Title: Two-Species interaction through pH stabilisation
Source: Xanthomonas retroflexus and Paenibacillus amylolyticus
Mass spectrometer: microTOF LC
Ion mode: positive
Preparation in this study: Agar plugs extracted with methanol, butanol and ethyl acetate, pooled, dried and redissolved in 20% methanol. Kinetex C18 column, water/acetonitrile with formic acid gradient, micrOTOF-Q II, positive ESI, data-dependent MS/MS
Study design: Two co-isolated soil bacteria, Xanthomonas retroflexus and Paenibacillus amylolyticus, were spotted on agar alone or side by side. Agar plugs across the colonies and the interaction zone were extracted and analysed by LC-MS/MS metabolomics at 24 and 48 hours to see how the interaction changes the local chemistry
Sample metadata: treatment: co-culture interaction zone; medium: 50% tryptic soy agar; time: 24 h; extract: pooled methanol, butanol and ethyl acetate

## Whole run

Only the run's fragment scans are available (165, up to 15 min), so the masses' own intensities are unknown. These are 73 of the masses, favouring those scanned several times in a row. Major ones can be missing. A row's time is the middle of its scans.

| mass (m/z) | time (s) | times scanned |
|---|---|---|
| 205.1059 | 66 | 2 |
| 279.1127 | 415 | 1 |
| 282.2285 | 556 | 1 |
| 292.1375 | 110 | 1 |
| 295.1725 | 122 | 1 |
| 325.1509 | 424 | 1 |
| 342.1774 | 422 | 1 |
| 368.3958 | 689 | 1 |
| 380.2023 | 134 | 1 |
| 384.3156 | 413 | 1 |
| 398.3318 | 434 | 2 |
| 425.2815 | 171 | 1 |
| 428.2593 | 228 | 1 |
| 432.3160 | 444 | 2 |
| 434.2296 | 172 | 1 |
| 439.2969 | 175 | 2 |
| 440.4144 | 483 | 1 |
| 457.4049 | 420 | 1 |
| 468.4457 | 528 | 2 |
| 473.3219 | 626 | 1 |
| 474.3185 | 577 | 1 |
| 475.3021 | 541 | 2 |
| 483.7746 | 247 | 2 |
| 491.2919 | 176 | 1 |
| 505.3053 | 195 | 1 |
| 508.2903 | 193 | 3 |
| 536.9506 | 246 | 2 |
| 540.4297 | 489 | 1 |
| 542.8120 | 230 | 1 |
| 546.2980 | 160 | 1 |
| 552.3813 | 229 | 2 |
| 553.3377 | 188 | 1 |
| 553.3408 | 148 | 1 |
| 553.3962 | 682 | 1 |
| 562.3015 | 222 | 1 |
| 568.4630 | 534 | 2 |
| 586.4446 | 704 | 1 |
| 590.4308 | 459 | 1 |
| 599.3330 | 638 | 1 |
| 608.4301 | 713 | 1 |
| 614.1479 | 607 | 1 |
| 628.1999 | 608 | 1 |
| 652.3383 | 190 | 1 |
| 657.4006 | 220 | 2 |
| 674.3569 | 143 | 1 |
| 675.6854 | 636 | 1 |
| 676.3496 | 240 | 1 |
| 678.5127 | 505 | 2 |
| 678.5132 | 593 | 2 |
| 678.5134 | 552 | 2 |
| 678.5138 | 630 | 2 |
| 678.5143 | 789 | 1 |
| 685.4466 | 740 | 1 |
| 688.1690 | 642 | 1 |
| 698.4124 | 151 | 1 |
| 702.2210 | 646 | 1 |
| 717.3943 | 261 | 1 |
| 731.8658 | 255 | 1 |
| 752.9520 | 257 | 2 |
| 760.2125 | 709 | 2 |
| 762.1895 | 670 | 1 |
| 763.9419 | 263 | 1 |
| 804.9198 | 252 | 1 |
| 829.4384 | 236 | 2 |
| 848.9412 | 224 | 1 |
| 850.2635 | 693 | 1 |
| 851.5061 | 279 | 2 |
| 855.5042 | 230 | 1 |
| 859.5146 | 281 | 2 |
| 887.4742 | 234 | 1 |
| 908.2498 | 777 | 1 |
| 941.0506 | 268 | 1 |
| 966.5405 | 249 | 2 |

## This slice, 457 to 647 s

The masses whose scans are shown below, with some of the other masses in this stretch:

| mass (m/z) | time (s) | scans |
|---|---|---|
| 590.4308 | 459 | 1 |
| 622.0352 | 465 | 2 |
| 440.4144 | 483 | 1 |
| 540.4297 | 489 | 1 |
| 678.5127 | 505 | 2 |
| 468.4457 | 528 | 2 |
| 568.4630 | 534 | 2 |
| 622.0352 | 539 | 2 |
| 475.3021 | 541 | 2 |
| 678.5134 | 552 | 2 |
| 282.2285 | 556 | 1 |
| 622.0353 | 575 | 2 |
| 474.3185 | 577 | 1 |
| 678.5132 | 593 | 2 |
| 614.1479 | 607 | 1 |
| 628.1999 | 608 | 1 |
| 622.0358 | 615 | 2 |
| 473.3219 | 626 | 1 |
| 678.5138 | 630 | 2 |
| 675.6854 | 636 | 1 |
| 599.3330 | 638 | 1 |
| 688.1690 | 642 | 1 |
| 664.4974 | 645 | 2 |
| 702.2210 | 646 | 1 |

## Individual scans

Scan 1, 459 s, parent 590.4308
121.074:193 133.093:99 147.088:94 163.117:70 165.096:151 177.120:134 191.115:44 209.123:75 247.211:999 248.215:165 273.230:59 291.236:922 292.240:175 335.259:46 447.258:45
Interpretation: Ion formula probably C31H60NO9+.

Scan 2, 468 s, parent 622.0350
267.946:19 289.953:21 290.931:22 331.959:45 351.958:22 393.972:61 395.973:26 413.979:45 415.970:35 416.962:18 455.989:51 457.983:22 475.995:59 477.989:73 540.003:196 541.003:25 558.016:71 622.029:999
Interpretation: Likely inorganic or metal-containing ion. A better scan would help confirm this. Estimated probability 0.78.

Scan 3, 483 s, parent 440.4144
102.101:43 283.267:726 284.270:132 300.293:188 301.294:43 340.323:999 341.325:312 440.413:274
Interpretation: Likely formula C27H53NO3 ([M+H]+, ion C27H54NO3+). A better scan would help confirm this. Estimated probability 0.72.
Chance of each structure for C27H53NO3 [M+H]+: CCCCCCCCCCCCCCCC(=O)OCCN1C(C)(C)CC(O)CC1(C)C (in silico) (16%); not listed (84%)

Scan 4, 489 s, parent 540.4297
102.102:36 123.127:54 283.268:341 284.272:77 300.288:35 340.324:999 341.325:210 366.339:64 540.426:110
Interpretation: Likely formula C31H57NO6 ([M+H]+, ion C31H58NO6+). Estimated probability 0.80. Class: Fatty Acyls.
Chance of each structure for C31H57NO6 [M+H]+: CCCCCCCCCCCCCCCC(=O)OCCN1C(C)(C)CC(OC(=O)CCC(=O)O)CC1(C)C (in silico) (23%); not listed (77%)

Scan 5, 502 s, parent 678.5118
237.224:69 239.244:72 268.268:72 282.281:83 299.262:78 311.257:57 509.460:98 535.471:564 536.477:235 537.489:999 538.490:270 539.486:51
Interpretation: Losses from the precursor: C2H8NO4P to 537.489. Likely formula C36H72NO8P ([M+H]+, ion C36H73NO8P+). Estimated probability 0.81. Class: Glycerophospholipids. A better scan would help confirm this.

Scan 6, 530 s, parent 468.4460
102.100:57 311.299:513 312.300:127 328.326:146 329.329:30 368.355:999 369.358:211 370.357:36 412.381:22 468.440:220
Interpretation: Ion formula probably C29H58NO3+. A better scan would help confirm this. Estimated probability 0.64.
Chance of each structure for C29H57NO3 [M+H]+: CCCCCCCCCCCCCCCCCC(=O)OCCN1C(C)(C)CC(O)CC1(C)C (40%); not listed (60%)

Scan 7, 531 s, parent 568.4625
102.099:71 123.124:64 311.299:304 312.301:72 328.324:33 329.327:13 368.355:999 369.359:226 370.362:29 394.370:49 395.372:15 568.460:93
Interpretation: Likely formula C33H61NO6 ([M+H]+, ion C33H62NO6+). Estimated probability 0.87.
Chance of each structure for C33H61NO6 [M+H]+: CCCCCCCCCCCCCCCCCC(=O)OCCN1C(C)(C)CC(OC(=O)CCC(=O)O)CC1(C)C (in silico) (22%); not listed (78%)

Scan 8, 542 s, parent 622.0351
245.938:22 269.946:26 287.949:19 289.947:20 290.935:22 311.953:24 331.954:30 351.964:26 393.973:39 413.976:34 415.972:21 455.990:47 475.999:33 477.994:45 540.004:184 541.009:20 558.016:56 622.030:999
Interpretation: Likely inorganic or metal-containing ion. A better scan would help confirm this. Estimated probability 0.75.

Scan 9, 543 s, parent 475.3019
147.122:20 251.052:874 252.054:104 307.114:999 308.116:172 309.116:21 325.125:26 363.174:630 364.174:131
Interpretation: Likely formula C28H43O4P ([M+H]+, ion C28H44O4P+). Estimated probability 0.90. Class: Organic phosphoric acids and derivatives.

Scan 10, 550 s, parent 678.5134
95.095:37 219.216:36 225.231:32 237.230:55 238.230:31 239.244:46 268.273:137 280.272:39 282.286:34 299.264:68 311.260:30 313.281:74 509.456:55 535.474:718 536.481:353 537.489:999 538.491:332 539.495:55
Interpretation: Likely formula C36H72NO8P ([M+H]+, ion C36H73NO8P+). Estimated probability 0.86. Class: Glycerophospholipids. A better scan would help confirm this.

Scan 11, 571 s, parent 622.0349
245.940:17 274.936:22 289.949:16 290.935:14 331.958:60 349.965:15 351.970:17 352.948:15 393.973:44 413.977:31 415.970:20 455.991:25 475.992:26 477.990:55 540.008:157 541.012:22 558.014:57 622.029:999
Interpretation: Likely inorganic or metal-containing ion. A better scan would help confirm this. Estimated probability 0.65.

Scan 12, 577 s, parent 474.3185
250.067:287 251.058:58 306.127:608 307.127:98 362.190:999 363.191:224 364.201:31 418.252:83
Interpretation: Ion formula probably C28H45NO3P+. A better scan would help confirm this. Estimated probability 0.62.
Chance of each structure for C28H44NO3P [M+H]+: CC(C)(C)c1ccc(OP(N)(=O)Oc2ccc(C(C)(C)C)cc2C(C)(C)C)c(C(C)(C)C)c1 (in silico) (10%); not listed (90%)

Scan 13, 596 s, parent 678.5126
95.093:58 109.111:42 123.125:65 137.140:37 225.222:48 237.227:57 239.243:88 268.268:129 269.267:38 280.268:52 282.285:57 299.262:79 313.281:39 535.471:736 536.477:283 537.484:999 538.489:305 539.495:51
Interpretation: Composition C36H73NO8P+; not identified further. Estimated probability 0.90. Class: Glycerophospholipids. A better scan would help confirm this.

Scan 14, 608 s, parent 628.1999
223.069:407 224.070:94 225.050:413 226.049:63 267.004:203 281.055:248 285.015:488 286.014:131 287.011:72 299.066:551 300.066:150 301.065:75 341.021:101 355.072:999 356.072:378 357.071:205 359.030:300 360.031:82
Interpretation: Likely siloxane background ion. A better scan would help confirm this. Estimated probability 0.93.

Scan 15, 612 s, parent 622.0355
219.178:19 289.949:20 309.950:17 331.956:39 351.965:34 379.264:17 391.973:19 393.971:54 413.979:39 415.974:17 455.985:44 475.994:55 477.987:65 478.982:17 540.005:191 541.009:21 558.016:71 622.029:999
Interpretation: Likely inorganic or metal-containing ion. A better scan would help confirm this. Estimated probability 0.70.

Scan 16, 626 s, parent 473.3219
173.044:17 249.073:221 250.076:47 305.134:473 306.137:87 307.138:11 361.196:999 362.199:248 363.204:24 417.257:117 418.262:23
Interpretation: Likely formula C29H45O3P ([M+H]+, ion C29H46O3P+). Estimated probability 0.83. Class: Benzene and substituted derivatives. A better scan would help confirm this.
Chance of each structure for C29H45O3P [M+H]+: CC(C)(C)c1ccc(OP(C)(=O)Oc2ccc(C(C)(C)C)cc2C(C)(C)C)c(C(C)(C)C)c1 (20%); bis(2,4-ditert-butylphenyl) methyl phosphite, COP(Oc1ccc(C(C)(C)C)cc1C(C)(C)C)Oc1ccc(C(C)(C)C)cc1C(C)(C)C (11%); Cc1cc(C(C)(C)C)c(OP(O)Oc2ccc(C(C)(C)C)cc2C(C)(C)C)c(C(C)(C)C)c1 (9%); not listed (60%)

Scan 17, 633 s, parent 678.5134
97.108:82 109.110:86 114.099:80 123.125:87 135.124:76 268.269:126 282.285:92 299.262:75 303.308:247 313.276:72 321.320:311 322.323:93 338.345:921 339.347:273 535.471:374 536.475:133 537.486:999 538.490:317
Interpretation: Ion formula probably C36H73NO8P+. Estimated probability 0.58.

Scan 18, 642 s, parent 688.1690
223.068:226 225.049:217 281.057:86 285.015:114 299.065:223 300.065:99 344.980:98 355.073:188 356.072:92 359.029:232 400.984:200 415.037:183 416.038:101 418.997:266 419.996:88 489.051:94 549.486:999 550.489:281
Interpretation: Likely siloxane background ion. A better scan would help confirm this. Estimated probability 0.93.

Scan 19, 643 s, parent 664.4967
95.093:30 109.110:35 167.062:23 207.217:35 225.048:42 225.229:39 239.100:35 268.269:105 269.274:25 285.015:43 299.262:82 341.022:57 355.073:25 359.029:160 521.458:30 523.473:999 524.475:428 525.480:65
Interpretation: Ion formula probably C35H71NO8P+. A better scan would help confirm this. Estimated probability 0.75.

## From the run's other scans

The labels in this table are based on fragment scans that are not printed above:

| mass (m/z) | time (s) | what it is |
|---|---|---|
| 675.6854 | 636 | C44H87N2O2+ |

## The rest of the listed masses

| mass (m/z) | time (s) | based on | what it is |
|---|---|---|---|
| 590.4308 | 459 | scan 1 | tentatively C31H60NO9+ |
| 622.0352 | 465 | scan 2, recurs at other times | probably an inorganic or metal-containing ion (perhaps background, or a peak's tail) |
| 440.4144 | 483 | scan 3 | probably C27H53NO3 [M+H]+ |
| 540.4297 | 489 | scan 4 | probably C31H57NO6 [M+H]+ |
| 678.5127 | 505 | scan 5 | probably C36H72NO8P [M+H]+ |
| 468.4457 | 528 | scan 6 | tentatively C29H58NO3+ |
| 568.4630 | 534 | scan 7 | probably C33H61NO6 [M+H]+ |
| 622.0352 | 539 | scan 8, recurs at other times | probably an inorganic or metal-containing ion (perhaps background, or a peak's tail) |
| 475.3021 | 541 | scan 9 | probably C28H43O4P [M+H]+ |
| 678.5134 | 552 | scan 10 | probably C36H72NO8P [M+H]+ |
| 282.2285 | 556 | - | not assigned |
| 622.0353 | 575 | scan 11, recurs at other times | probably an inorganic or metal-containing ion (perhaps background, or a peak's tail) |
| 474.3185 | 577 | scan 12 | tentatively C28H45NO3P+ |
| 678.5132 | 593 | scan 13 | probably C36H73NO8P+ |
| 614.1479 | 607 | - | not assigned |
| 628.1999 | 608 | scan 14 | probably a siloxane background ion |
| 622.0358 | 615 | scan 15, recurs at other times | probably an inorganic or metal-containing ion (perhaps background, or a peak's tail) |
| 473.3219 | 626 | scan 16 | probably C29H45O3P [M+H]+ |
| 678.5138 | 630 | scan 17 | tentatively C36H73NO8P+ |
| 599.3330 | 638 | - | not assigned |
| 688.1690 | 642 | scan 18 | probably a siloxane background ion |
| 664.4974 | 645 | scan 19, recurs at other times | tentatively C35H71NO8P+ (perhaps background, or a peak's tail) |
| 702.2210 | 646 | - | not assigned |